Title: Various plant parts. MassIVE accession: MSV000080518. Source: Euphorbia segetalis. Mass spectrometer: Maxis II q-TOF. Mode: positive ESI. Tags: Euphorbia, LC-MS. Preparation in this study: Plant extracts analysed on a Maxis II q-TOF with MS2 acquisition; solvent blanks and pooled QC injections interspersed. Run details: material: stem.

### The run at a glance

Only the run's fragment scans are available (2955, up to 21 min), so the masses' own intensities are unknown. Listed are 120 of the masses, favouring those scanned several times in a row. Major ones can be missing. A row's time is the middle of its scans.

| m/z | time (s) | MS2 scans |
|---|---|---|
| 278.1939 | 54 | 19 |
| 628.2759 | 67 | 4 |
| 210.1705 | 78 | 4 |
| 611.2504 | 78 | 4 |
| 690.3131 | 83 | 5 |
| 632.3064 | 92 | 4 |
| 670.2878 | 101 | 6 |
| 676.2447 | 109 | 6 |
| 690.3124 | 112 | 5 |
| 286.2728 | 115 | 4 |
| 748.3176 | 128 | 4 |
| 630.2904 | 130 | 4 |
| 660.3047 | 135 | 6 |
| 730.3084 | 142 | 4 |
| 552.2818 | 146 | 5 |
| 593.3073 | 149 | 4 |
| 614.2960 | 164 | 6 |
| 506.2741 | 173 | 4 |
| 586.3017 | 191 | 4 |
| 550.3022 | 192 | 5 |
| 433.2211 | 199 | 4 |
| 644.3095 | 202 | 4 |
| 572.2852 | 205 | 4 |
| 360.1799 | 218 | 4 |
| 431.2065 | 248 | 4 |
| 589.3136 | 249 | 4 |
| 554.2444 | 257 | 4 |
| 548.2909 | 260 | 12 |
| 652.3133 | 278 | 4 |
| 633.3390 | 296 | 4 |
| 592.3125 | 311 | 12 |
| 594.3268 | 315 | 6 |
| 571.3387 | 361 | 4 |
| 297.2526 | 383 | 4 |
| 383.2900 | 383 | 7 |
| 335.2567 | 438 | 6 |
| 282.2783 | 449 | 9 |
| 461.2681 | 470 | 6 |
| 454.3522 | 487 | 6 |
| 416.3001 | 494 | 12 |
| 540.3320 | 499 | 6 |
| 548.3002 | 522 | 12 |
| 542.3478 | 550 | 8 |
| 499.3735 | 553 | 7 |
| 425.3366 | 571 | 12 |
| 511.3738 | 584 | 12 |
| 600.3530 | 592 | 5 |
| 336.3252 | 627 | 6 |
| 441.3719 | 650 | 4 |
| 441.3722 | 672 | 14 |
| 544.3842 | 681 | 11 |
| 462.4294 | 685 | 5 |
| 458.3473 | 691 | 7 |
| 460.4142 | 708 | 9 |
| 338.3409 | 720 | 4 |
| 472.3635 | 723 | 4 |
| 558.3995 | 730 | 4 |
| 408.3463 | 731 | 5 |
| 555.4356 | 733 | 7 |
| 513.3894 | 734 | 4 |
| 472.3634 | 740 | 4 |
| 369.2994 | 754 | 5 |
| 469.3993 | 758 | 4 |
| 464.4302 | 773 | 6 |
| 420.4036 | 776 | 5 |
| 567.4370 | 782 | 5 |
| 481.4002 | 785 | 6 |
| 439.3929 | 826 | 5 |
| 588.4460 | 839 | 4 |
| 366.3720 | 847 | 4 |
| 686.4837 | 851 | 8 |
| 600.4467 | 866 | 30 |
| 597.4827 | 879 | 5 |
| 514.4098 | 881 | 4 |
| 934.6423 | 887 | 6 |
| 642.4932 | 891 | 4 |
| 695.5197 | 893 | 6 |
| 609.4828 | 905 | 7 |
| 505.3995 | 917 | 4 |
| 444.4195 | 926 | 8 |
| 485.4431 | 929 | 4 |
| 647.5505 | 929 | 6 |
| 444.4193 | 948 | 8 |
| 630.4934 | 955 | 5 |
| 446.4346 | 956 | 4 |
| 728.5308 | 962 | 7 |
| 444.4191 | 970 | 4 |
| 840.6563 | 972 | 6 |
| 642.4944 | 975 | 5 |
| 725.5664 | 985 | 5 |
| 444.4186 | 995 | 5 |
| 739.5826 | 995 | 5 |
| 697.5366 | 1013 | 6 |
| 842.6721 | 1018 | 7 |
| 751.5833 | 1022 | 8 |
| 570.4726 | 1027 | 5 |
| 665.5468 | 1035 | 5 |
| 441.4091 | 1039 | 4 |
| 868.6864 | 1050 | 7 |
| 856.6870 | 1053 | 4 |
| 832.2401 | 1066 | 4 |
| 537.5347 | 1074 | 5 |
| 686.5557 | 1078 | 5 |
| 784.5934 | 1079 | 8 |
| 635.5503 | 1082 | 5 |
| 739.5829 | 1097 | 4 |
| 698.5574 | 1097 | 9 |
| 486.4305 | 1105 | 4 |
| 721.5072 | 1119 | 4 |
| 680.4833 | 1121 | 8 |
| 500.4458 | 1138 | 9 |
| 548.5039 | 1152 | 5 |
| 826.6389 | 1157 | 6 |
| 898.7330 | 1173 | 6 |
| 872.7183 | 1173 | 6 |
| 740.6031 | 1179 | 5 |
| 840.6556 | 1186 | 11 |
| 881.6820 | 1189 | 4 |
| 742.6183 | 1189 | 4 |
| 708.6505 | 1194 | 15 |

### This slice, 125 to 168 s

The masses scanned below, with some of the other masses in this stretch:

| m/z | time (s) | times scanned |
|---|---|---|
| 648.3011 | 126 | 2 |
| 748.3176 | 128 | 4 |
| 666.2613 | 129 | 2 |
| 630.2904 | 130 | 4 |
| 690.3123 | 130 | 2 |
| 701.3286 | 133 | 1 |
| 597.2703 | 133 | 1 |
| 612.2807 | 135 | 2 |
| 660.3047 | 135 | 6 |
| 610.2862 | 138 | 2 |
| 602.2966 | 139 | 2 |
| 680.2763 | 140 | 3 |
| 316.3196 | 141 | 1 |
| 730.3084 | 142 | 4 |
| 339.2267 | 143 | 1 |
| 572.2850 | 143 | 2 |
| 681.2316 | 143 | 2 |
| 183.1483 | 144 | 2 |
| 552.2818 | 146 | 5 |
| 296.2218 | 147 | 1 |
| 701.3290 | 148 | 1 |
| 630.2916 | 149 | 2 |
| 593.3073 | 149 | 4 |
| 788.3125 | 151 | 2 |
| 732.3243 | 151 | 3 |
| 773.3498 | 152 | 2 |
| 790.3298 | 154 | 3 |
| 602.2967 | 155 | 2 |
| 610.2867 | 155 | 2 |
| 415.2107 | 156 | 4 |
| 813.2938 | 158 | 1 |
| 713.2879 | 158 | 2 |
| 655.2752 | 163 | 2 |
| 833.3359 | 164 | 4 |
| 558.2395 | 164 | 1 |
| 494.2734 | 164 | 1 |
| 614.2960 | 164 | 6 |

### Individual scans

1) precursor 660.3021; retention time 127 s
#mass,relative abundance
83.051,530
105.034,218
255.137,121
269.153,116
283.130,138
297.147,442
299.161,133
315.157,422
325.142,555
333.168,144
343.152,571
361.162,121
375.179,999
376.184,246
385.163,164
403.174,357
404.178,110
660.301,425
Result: Tentative formulas, best first: C34H46NO12+ 0.11. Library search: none.

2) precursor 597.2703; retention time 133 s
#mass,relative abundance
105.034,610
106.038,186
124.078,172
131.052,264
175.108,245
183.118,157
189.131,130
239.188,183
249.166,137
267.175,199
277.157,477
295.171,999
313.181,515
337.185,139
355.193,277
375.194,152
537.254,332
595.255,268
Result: Best ion formula, uncertain: C33H41O10+. Estimated probability 0.83.
Peak assignments:
- 105.034 C7H5O+
- 183.118 C14H15+
- 249.166 C19H21+
- 267.175 C19H23O+
- 277.157 C20H21O+
- 295.171 C20H23O2+
- 313.181 C20H25O3+
- 337.185 C15H29O8+
- 375.194 C25H27O3+

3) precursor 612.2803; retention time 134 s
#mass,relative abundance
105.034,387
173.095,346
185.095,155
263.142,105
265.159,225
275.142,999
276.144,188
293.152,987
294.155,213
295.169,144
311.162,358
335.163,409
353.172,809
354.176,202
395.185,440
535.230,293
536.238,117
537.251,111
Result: Ion C33H42NO10+, likely [M+NH4]+ of C33H38O10; structure open. Estimated probability 0.96.
Peak assignments:
- 105.034 C7H5O+
- 173.095 C12H13O+
- 185.095 C13H13O+
- 263.142 C19H19O+
- 265.159 C19H21O+
- 275.142 C20H19O+
- 293.152 C20H21O2+
- 295.169 C20H23O2+
- 311.162 C20H23O3+
- 335.163 C22H23O3+
- 353.172 C22H25O4+
- 395.185 C24H27O5+
- 535.230 C31H35O8+ (loss of C2H7NO2)
- 537.251 C31H37O8+ (loss of C2H5NO2)

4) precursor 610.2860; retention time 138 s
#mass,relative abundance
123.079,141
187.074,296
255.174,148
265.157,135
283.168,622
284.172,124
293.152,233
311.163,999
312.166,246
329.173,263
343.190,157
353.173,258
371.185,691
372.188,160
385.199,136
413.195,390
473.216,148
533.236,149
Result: Ion C30H44NO12+, likely [M+NH4]+ of C30H40O12; structure open. Estimated probability 1.00.
Peak assignments:
- 123.079 C8H11O+
- 187.074 C12H11O2+
- 255.174 C18H23O+
- 265.157 C19H21O+
- 283.168 C19H23O2+
- 293.152 C20H21O2+
- 311.163 C20H23O3+
- 329.173 C20H25O4+
- 343.190 C21H27O4+
- 353.173 C22H25O4+
- 371.185 C22H27O5+
- 385.199 C23H29O5+
- 413.195 C24H29O6+
- 473.216 C26H33O8+
- 533.236 C28H37O10+ (loss of C2H7NO2)
Possible structures for C30H40O12 [M+NH4]+ (probability):
- 0.05 C=C1C(OC(C)=O)C(OC(C)=O)C(=O)C(C)(C)C=CC(C)C(=O)C2(OC(C)=O)CC(C)C(OC(C)=O)C2C1OC(C)=O
- 0.05 Esulatin B, C=C1C(OC(C)=O)CC(=O)C(C)(C)C=CC(C)C(=O)C2(OC(C)=O)CC(C)(OC(C)=O)C(OC(C)=O)C2C1OC(C)=O
- 0.90 none of these

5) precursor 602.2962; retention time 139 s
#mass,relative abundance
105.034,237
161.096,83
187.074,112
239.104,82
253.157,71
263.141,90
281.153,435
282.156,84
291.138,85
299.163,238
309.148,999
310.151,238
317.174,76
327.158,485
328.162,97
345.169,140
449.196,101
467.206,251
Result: Ion C32H44NO10+, likely [M+NH4]+ of C32H40O10; structure open. Estimated probability 0.99.
Peak assignments:
- 105.034 C7H5O+
- 161.096 C11H13O+
- 187.074 C12H11O2+
- 239.104 C16H15O2+
- 253.157 C18H21O+
- 263.141 C19H19O+
- 281.153 C19H21O2+
- 291.138 C20H19O2+
- 299.163 C19H23O3+
- 309.148 C20H21O3+
- 317.174 C19H25O4+
- 327.158 C20H23O4+
- 345.169 C20H25O5+
- 467.206 C27H31O7+

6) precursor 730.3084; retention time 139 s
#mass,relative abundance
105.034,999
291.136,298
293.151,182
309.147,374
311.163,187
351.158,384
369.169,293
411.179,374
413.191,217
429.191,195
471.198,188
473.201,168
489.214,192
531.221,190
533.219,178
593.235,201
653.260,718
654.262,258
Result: Likely C=C1C(OC(C)=O)C(OC(=O)c2ccccc2)C(=O)C(C)(C)C=CC(C)C(=O)C2(OC(C)=O)CC(C)(OC(C)=O)C(OC(C)=O)C2C1OC(C)=O or a close isomer (C37H44O14, [M+NH4]+). Estimated probability 0.80.
Peak assignments:
- 105.034 C7H5O+
- 291.136 C20H19O2+
- 293.151 C20H21O2+
- 309.147 C20H21O3+
- 311.163 C20H23O3+
- 351.158 C22H23O4+
- 369.169 C22H25O5+
- 411.179 C24H27O6+
- 413.191 C24H29O6+
- 471.198 C26H31O8+
- 473.201 C22H33O11+
- 531.221 C28H35O10+
- 593.235 C33H37O10+
- 653.260 C35H41O12+ (loss of C2H7NO2)

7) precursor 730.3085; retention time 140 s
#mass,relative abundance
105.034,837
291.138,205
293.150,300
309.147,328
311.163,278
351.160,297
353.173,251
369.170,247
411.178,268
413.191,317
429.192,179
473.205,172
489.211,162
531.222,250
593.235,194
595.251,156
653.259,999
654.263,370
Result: Likely C=C1C(OC(C)=O)C(OC(=O)c2ccccc2)C(=O)C(C)(C)C=CC(C)C(=O)C2(OC(C)=O)CC(C)(OC(C)=O)C(OC(C)=O)C2C1OC(C)=O or a close isomer (C37H44O14, [M+NH4]+). Estimated probability 0.81.
Peak assignments:
- 105.034 C7H5O+
- 291.138 C20H19O2+
- 293.150 C20H21O2+
- 309.147 C20H21O3+
- 311.163 C20H23O3+
- 351.160 C22H23O4+
- 353.173 C22H25O4+
- 369.170 C22H25O5+
- 411.178 C24H27O6+
- 413.191 C24H29O6+
- 473.205 C22H33O11+
- 489.211 C26H33O9+
- 531.222 C28H35O10+
- 593.235 C33H37O10+
- 595.251 C33H39O10+
- 653.259 C35H41O12+ (loss of C2H7NO2)

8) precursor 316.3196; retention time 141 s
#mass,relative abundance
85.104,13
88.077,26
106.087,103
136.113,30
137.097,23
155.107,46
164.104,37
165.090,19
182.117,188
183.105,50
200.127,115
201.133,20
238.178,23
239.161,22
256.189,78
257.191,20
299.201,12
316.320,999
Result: Small ions: 106.087 C4H12NO2+, 88.077 C4H10NO+. Formula: undetermined. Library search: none.

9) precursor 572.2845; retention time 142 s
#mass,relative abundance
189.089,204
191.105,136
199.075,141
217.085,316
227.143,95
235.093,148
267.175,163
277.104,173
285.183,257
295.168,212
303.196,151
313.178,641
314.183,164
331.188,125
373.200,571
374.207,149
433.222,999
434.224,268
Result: Ion C31H42NO9+, likely [M+NH4]+ of C31H38O9; structure open. Estimated probability 0.98.
Peak assignments:
- 189.089 C12H13O2+
- 191.105 C12H15O2+
- 199.075 C13H11O2+
- 217.085 C13H13O3+
- 227.143 C16H19O+
- 267.175 C19H23O+
- 277.104 C15H17O5+
- 285.183 C19H25O2+
- 295.168 C20H23O2+
- 303.196 C19H27O3+
- 313.178 C20H25O3+
- 331.188 C20H27O4+
- 373.200 C22H29O5+
- 433.222 C24H33O7+

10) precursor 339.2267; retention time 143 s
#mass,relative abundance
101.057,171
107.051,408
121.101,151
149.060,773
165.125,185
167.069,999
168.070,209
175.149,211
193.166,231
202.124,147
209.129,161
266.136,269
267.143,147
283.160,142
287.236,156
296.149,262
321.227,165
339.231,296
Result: Mass differences fit C6H10O4 to 193.166. Formula: undetermined. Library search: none.

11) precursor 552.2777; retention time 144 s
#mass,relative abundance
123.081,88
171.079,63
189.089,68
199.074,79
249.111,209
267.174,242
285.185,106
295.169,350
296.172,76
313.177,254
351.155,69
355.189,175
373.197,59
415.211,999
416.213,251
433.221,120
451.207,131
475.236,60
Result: Ion C28H42NO10+, likely [M+NH4]+ of C28H38O10; structure open. Estimated probability 0.99.
Peak assignments:
- 123.081 C8H11O+
- 171.079 C12H11O+
- 189.089 C12H13O2+
- 199.074 C13H11O2+
- 249.111 C14H17O4+
- 267.174 C19H23O+
- 285.185 C19H25O2+
- 295.169 C20H23O2+
- 313.177 C20H25O3+
- 355.189 C22H27O4+
- 373.197 C22H29O5+
- 415.211 C24H31O6+
- 433.221 C24H33O7+
- 451.207 C27H31O6+
- 475.236 C26H35O8+ (loss of C2H7NO2)
Possible structures for C28H38O10 [M+NH4]+ (probability):
- 0.09 C=C1C(OC(C)=O)CC(=O)C(C)(C)C=CC(C)C(=O)C2(OC(C)=O)CC(C)C(OC(C)=O)C2C1OC(C)=O
- 0.08 CC(=O)OC1C(=O)C(C)=CC23OC2(CC(C)C3OC(C)=O)C(OC(C)=O)C(C)C(OC(C)=O)C2C1C2(C)C
- 0.83 none of these

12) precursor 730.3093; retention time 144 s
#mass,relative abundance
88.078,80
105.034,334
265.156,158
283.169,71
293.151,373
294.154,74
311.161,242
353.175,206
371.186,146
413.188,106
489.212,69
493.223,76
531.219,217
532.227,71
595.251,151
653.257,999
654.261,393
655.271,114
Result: Likely C=C1C(OC(C)=O)C(OC(=O)c2ccccc2)C(=O)C(C)(C)C=CC(C)C(=O)C2(OC(C)=O)CC(C)(OC(C)=O)C(OC(C)=O)C2C1OC(C)=O or a close isomer (C37H44O14, [M+NH4]+). Estimated probability 0.78.
Peak assignments:
- 105.034 C7H5O+
- 265.156 C19H21O+
- 283.169 C19H23O2+
- 293.151 C20H21O2+
- 311.161 C20H23O3+
- 353.175 C22H25O4+
- 371.186 C22H27O5+
- 531.219 C28H35O10+
- 532.227 C31H34NO7+
- 595.251 C33H39O10+
- 653.257 C35H41O12+ (loss of C2H7NO2)
- 655.271 C35H43O12+ (loss of C2H5NO2)

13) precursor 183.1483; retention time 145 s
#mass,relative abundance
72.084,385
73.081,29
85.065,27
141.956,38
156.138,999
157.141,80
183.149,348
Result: Ion C10H19N2O+, likely [M+H]+ of C10H18N2O; structure open. Estimated probability 0.99.
Peak assignments:
- 156.138 C9H18NO+ (loss of HCN)
- 183.149 C10H19N2O+ precursor
Possible structures (probability):
- 0.08 N-(1-cyano-2-methylpropyl)-3-methylbutanamide, CC(C)CC(=O)NC(C#N)C(C)C as [M+H]+
- 0.04 Valrocemide, CCCC(CCC)C(=O)NCC(N)=O as [M+H-H2O]+
- 0.04 N-(1-cyano-2-methylpropyl)-2,2-dimethylpropanamide, CC(C)C(C#N)NC(=O)C(C)(C)C as [M+H]+
- 0.84 none of these

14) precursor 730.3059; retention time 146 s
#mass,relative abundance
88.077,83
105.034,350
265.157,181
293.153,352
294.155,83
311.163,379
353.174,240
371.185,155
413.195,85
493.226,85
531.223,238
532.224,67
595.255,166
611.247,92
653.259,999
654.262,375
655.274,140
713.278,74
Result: Likely C=C1C(OC(C)=O)C(OC(=O)c2ccccc2)C(=O)C(C)(C)C=CC(C)C(=O)C2(OC(C)=O)CC(C)(OC(C)=O)C(OC(C)=O)C2C1OC(C)=O or a close isomer (C37H44O14, [M+NH4]+). Estimated probability 0.78.
Peak assignments:
- 105.034 C7H5O+
- 265.157 C19H21O+
- 293.153 C20H21O2+
- 311.163 C20H23O3+
- 353.174 C22H25O4+
- 371.185 C22H27O5+
- 413.195 C24H29O6+
- 531.223 C28H35O10+
- 595.255 C33H39O10+
- 611.247 C33H39O11+
- 653.259 C35H41O12+ (loss of C2H7NO2)
- 655.274 C35H43O12+ (loss of C2H5NO2)
- 713.278 C37H45O14+ (loss of NH3)

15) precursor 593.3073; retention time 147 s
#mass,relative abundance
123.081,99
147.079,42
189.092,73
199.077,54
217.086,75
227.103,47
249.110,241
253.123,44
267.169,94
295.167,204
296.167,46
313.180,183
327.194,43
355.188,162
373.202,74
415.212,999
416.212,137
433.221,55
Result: Best ion formula, uncertain: C30H45N2O10+. This ion alone may not settle the call. Estimated probability 0.89.
Peak assignments:
- 123.081 C8H11O+
- 147.079 C10H11O+
- 189.092 C12H13O2+
- 199.077 C13H11O2+
- 217.086 C13H13O3+
- 227.103 C10H15N2O4+
- 253.123 C17H17O2+
- 267.169 C14H23N2O3+
- 313.180 C20H25O3+
- 415.212 C24H31O6+

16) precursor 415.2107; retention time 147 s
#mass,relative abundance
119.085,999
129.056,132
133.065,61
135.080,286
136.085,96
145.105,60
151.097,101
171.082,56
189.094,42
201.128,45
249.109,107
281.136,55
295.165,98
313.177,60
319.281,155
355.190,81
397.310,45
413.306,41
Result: Ion C24H31O6+, likely [M+H]+ of C24H30O6; structure open. Estimated probability 0.89.
Peak assignments:
- 119.085 C9H11+
- 129.056 C6H9O3+
- 133.065 C9H9O+
- 135.080 C9H11O+
- 151.097 C6H15O4+
- 171.082 C12H11O+
- 201.128 C14H17O+
- 249.109 C14H17O4+
- 281.136 C15H21O5+
- 313.177 C20H25O3+
- 355.190 C22H27O4+ (loss of C2H4O2)
Possible structures for C24H30O6 [M+H]+ (probability):
- 0.20 CCc1ccc(C2OC3COC(c4ccc(CC)cc4)OC3C(C(O)CO)O2)cc1
- 0.10 Dimethyldibenzylidene sorbitol, Cc1ccc(C2OC3COC(c4ccc(C)c(C)c4)OC3C(C(O)CO)O2)cc1C
- 0.70 none of these

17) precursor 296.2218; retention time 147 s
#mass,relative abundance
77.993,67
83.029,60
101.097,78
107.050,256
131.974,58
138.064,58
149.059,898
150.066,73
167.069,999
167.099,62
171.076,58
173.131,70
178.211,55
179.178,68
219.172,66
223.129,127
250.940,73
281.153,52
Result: Best ion formula, uncertain: C17H30NO3+. Estimated probability 0.83.
Peak assignments:
- 101.097 C6H13O+
- 107.050 C7H7O+
- 149.059 C9H9O2+
- 167.069 C9H11O3+
- 179.178 C13H23+
- 219.172 C15H23O+ (loss of C2H7NO2)

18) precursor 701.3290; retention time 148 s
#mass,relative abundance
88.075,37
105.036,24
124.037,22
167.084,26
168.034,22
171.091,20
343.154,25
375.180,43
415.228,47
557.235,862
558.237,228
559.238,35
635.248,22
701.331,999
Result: Formula: undetermined. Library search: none.

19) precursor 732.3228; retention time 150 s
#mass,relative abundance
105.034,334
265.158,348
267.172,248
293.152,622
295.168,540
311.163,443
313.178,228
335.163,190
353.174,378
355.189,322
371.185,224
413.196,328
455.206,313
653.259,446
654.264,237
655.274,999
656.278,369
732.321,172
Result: Likely CC(=O)OCC(=O)OC1C2C(OC(=O)c3ccccc3)C(C)CC2(O)C(OC(C)=O)C2(C)C3CC(C)(C)C(=O)C3CC1(OC(C)=O)C2OC(C)=O or a close isomer (C37H46O14, [M+NH4]+). Estimated probability 0.78.
Peak assignments:
- 105.034 C7H5O+
- 265.158 C19H21O+
- 267.172 C19H23O+
- 293.152 C20H21O2+
- 295.168 C20H23O2+
- 311.163 C20H23O3+
- 313.178 C20H25O3+
- 335.163 C22H23O3+
- 353.174 C22H25O4+
- 355.189 C22H27O4+
- 371.185 C22H27O5+
- 413.196 C24H29O6+
- 653.259 C35H41O12+
- 655.274 C35H43O12+ (loss of C2H7NO2)
- 732.321 C37H50NO14+ precursor
Possible structures for C37H46O14 [M+NH4]+ (probability):
- 0.17 CC(=O)OCC(=O)OC1C2C(OC(=O)c3ccccc3)C(C)CC2(O)C(OC(C)=O)C2(C)C3CC(C)(C)C(=O)C3CC1(OC(C)=O)C2OC(C)=O
- 0.05 CC(=O)OCC(=O)OC1C2C(OC(=O)c3ccccc3)C(C)CC2(O)C(OC(C)=O)C2(C)CC1(OC(C)=O)CC1C(=O)C(C)(C)C(OC(C)=O)C12
- 0.78 none of these

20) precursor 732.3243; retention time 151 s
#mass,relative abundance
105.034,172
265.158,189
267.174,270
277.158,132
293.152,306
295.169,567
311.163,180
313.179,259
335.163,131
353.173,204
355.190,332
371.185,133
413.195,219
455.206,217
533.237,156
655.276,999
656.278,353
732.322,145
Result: Likely CC(=O)OCC(=O)OC1C2C(OC(=O)c3ccccc3)C(C)CC2(O)C(OC(C)=O)C2(C)C3CC(C)(C)C(=O)C3CC1(OC(C)=O)C2OC(C)=O or a close isomer (C37H46O14, [M+NH4]+). Estimated probability 0.81.
Peak assignments:
- 105.034 C7H5O+
- 265.158 C19H21O+
- 267.174 C19H23O+
- 277.158 C20H21O+
- 293.152 C20H21O2+
- 295.169 C20H23O2+
- 311.163 C20H23O3+
- 313.179 C20H25O3+
- 335.163 C22H23O3+
- 353.173 C22H25O4+
- 355.190 C22H27O4+
- 371.185 C22H27O5+
- 413.195 C24H29O6+
- 533.237 C28H37O10+
- 655.276 C35H43O12+ (loss of C2H7NO2)
- 732.322 C37H50NO14+ precursor
Possible structures for C37H46O14 [M+NH4]+ (probability):
- 0.17 CC(=O)OCC(=O)OC1C2C(OC(=O)c3ccccc3)C(C)CC2(O)C(OC(C)=O)C2(C)C3CC(C)(C)C(=O)C3CC1(OC(C)=O)C2OC(C)=O
- 0.05 CC(=O)OCC(=O)OC1C2C(OC(=O)c3ccccc3)C(C)CC2(O)C(OC(C)=O)C2(C)CC1(OC(C)=O)CC1C(=O)C(C)(C)C(OC(C)=O)C12
- 0.78 none of these

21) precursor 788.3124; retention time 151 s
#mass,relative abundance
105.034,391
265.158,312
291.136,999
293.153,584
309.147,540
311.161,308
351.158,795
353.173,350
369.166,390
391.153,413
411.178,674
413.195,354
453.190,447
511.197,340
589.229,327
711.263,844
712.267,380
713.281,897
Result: The ion is C39H50NO16+. Estimated probability 0.98.
Peak assignments:
- 105.034 C7H5O+
- 265.158 C19H21O+
- 291.136 C20H19O2+
- 293.153 C20H21O2+
- 309.147 C20H21O3+
- 311.161 C20H23O3+
- 351.158 C22H23O4+
- 353.173 C22H25O4+
- 391.153 C24H23O5+
- 413.195 C24H29O6+
- 453.190 C26H29O7+
- 589.229 C30H37O12+
- 711.263 C37H43O14+ (loss of C2H7NO2)
- 713.281 C37H45O14+ (loss of C2H5NO2)

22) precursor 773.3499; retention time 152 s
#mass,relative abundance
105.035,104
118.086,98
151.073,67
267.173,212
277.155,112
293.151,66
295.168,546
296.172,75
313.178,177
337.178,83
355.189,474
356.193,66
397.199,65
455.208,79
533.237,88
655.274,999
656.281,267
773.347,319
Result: Best ion formula, uncertain: C39H53N2O14+. This ion alone may not settle the call. Estimated probability 0.74.
Peak assignments:
- 105.035 C7H5O+
- 118.086 C5H12NO2+
- 151.073 C4H11N2O4+
- 295.168 C20H23O2+
- 656.281 C38H42NO9+
- 773.347 C39H53N2O14+ precursor

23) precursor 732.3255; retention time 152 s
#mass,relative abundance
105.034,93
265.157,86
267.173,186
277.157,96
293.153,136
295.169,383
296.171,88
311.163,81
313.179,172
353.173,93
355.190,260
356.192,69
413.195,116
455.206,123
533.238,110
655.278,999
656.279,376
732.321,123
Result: Likely CC(=O)OCC(=O)OC1C2C(OC(=O)c3ccccc3)C(C)CC2(O)C(OC(C)=O)C2(C)C3CC(C)(C)C(=O)C3CC1(OC(C)=O)C2OC(C)=O or a close isomer (C37H46O14, [M+NH4]+). Estimated probability 0.81.
Peak assignments:
- 105.034 C7H5O+
- 265.157 C19H21O+
- 267.173 C19H23O+
- 277.157 C20H21O+
- 293.153 C20H21O2+
- 295.169 C20H23O2+
- 311.163 C20H23O3+
- 313.179 C20H25O3+
- 353.173 C22H25O4+
- 355.190 C22H27O4+
- 413.195 C24H29O6+
- 455.206 C26H31O7+
- 533.238 C28H37O10+
- 655.278 C35H43O12+ (loss of C2H7NO2)
- 732.321 C37H50NO14+ precursor
Possible structures for C37H46O14 [M+NH4]+ (probability):
- 0.17 CC(=O)OCC(=O)OC1C2C(OC(=O)c3ccccc3)C(C)CC2(O)C(OC(C)=O)C2(C)C3CC(C)(C)C(=O)C3CC1(OC(C)=O)C2OC(C)=O
- 0.05 CC(=O)OCC(=O)OC1C2C(OC(=O)c3ccccc3)C(C)CC2(O)C(OC(C)=O)C2(C)CC1(OC(C)=O)CC1C(=O)C(C)(C)C(OC(C)=O)C12
- 0.78 none of these

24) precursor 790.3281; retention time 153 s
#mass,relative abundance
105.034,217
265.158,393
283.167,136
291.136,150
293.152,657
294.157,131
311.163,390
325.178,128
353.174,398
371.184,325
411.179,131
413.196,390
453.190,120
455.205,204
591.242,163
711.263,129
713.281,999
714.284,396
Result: Tentatively CC(=O)OCC(=O)OC1C2C(OC(=O)c3ccccc3)C(C)CC2(O)C(OC(C)=O)C2(C)C3C(CC1(OC(C)=O)C2OC(C)=O)C(=O)C(C)(C)C3OC(C)=O or a related isomer (C39H48O16, [M+NH4]+). Estimated probability 0.51.
Peak assignments:
- 105.034 C7H5O+
- 265.158 C19H21O+
- 283.167 C19H23O2+
- 291.136 C20H19O2+
- 293.152 C20H21O2+
- 311.163 C20H23O3+
- 325.178 C21H25O3+
- 353.174 C22H25O4+
- 371.184 C22H27O5+
- 411.179 C24H27O6+
- 413.196 C24H29O6+
- 453.190 C26H29O7+
- 455.205 C26H31O7+
- 591.242 C30H39O12+
- 711.263 C37H43O14+
- 713.281 C37H45O14+ (loss of C2H7NO2)
Possible structures for C39H48O16 [M+NH4]+ (probability):
- 0.14 CC(=O)OCC(=O)OC1C2C(OC(=O)c3ccccc3)C(C)CC2(O)C(OC(C)=O)C2(C)C3C(CC1(OC(C)=O)C2OC(C)=O)C(=O)C(C)(C)C3OC(C)=O
- 0.86 none of these

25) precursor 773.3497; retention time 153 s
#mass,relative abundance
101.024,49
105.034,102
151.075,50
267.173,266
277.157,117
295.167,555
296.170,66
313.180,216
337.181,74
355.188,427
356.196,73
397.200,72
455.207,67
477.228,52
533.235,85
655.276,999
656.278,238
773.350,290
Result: Best ion formula, uncertain: C39H53N2O14+. This ion alone may not settle the call. Estimated probability 0.72.
Peak assignments:
- 101.024 C4H5O3+
- 105.034 C7H5O+
- 151.075 C9H11O2+
- 267.173 C19H23O+
- 313.180 C20H25O3+
- 337.181 C22H25O3+
- 773.350 C39H53N2O14+ precursor

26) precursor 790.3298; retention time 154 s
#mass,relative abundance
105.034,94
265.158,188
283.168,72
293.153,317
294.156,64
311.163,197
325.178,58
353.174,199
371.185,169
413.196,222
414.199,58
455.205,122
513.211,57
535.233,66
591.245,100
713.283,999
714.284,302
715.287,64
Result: Tentatively CC(=O)OCC(=O)OC1C2C(OC(=O)c3ccccc3)C(C)CC2(O)C(OC(C)=O)C2(C)C3C(CC1(OC(C)=O)C2OC(C)=O)C(=O)C(C)(C)C3OC(C)=O or a related isomer (C39H48O16, [M+NH4]+). Estimated probability 0.51.
Peak assignments:
- 105.034 C7H5O+
- 265.158 C19H21O+
- 283.168 C19H23O2+
- 293.153 C20H21O2+
- 311.163 C20H23O3+
- 325.178 C21H25O3+
- 353.174 C22H25O4+
- 371.185 C22H27O5+
- 413.196 C24H29O6+
- 455.205 C26H31O7+
- 591.245 C30H39O12+
- 713.283 C37H45O14+ (loss of C2H7NO2)
Possible structures for C39H48O16 [M+NH4]+ (probability):
- 0.14 CC(=O)OCC(=O)OC1C2C(OC(=O)c3ccccc3)C(C)CC2(O)C(OC(C)=O)C2(C)C3C(CC1(OC(C)=O)C2OC(C)=O)C(=O)C(C)(C)C3OC(C)=O
- 0.86 none of these

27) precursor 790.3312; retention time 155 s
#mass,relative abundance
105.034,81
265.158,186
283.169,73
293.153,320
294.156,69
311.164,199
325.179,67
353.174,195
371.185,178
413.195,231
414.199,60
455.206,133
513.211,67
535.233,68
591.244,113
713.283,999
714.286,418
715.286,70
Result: Tentatively CC(=O)OCC(=O)OC1C2C(OC(=O)c3ccccc3)C(C)CC2(O)C(OC(C)=O)C2(C)C3C(CC1(OC(C)=O)C2OC(C)=O)C(=O)C(C)(C)C3OC(C)=O or a related isomer (C39H48O16, [M+NH4]+). Estimated probability 0.51.
Peak assignments:
- 105.034 C7H5O+
- 265.158 C19H21O+
- 283.169 C19H23O2+
- 293.153 C20H21O2+
- 311.164 C20H23O3+
- 325.179 C21H25O3+
- 353.174 C22H25O4+
- 371.185 C22H27O5+
- 413.195 C24H29O6+
- 455.206 C26H31O7+
- 591.244 C30H39O12+
- 713.283 C37H45O14+ (loss of C2H7NO2)
Possible structures for C39H48O16 [M+NH4]+ (probability):
- 0.14 CC(=O)OCC(=O)OC1C2C(OC(=O)c3ccccc3)C(C)CC2(O)C(OC(C)=O)C2(C)C3C(CC1(OC(C)=O)C2OC(C)=O)C(=O)C(C)(C)C3OC(C)=O
- 0.86 none of these

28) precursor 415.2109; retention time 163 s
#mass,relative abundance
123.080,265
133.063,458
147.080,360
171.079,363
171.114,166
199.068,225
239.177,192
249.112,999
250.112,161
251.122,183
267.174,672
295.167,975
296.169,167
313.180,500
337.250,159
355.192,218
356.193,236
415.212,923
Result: Best ion formula, uncertain: C24H31O6+. Estimated probability 0.81.
Peak assignments:
- 123.080 C8H11O+
- 133.063 C9H9O+
- 147.080 C10H11O+
- 171.079 C12H11O+
- 239.177 C18H23+
- 249.112 C14H17O4+
- 267.174 C19H23O+
- 295.167 C20H23O2+
- 313.180 C20H25O3+
- 355.192 C22H27O4+ (loss of C2H4O2)
- 415.212 C24H31O6+ precursor

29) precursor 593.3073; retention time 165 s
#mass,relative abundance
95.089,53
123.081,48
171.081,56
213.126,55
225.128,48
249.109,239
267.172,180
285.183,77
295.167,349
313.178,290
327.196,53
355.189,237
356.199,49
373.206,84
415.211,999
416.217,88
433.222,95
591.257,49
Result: Tentative formulas, best first: C35H45O8+ 0.11. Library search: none.

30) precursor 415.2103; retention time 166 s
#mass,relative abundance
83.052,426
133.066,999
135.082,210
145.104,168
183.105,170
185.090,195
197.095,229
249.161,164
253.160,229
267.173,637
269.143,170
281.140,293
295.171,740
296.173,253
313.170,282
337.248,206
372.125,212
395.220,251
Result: Best ion formula, uncertain: C24H31O6+. Estimated probability 0.84.
Peak assignments:
- 133.066 C9H9O+
- 197.095 C14H13O+
- 249.161 C19H21+
- 253.160 C18H21O+
- 267.173 C19H23O+
- 281.140 C15H21O5+
- 295.171 C20H23O2+

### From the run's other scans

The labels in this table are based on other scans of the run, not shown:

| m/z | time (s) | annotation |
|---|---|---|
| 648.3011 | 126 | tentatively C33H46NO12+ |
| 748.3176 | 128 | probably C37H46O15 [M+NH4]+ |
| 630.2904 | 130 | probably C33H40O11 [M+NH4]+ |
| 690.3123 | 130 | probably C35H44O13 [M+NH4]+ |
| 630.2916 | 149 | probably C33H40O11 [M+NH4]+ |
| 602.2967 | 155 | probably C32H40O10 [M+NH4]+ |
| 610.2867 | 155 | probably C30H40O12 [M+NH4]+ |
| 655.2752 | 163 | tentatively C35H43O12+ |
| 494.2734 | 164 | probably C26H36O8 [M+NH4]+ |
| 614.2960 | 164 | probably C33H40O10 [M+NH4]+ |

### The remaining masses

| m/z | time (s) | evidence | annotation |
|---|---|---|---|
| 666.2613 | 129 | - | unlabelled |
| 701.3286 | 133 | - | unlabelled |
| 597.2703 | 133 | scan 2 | tentatively C33H41O10+ |
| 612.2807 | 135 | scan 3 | probably C33H38O10 [M+NH4]+ |
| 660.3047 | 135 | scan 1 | unlabelled |
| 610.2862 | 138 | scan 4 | probably C30H40O12 [M+NH4]+ |
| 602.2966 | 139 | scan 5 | probably C32H40O10 [M+NH4]+ |
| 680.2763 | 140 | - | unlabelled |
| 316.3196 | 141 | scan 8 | unlabelled |
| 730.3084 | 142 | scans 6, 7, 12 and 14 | likely C=C1C(OC(C)=O)C(OC(=O)c2ccccc2)C(=O)C(C)(C)C=CC(C)C(=O)C2(OC(C)=O)CC(C)(OC(C)=O)C(OC(C)=O)C2C1OC(C)=O or an isomer, C37H44O14 [M+NH4]+ |
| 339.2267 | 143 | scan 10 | unlabelled |
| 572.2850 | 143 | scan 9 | probably C31H38O9 [M+NH4]+ |
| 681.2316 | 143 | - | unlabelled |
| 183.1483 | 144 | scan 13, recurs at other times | probably C10H18N2O [M+H]+ (perhaps background, or a peak's tail) |
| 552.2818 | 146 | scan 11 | probably C28H38O10 [M+NH4]+ |
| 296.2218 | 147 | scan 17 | tentatively C17H30NO3+ |
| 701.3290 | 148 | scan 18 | unlabelled |
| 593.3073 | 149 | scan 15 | tentatively C30H45N2O10+ |
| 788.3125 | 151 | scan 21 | C39H50NO16+ |
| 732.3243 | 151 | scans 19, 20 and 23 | likely CC(=O)OCC(=O)OC1C2C(OC(=O)c3ccccc3)C(C)CC2(O)C(OC(C)=O)C2(C)C3CC(C)(C)C(=O)C3CC1(OC(C)=O)C2OC(C)=O or an isomer, C37H46O14 [M+NH4]+ |
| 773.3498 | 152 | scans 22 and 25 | tentatively C39H53N2O14+ |
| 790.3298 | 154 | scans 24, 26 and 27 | tentatively CC(=O)OCC(=O)OC1C2C(OC(=O)c3ccccc3)C(C)CC2(O)C(OC(C)=O)C2(C)C3C(CC1(OC(C)=O)C2OC(C)=O)C(=O)C(C)(C)C3OC(C)=O or an isomer, C39H48O16 [M+NH4]+ |
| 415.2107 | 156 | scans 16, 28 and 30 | probably C24H30O6 [M+H]+ |
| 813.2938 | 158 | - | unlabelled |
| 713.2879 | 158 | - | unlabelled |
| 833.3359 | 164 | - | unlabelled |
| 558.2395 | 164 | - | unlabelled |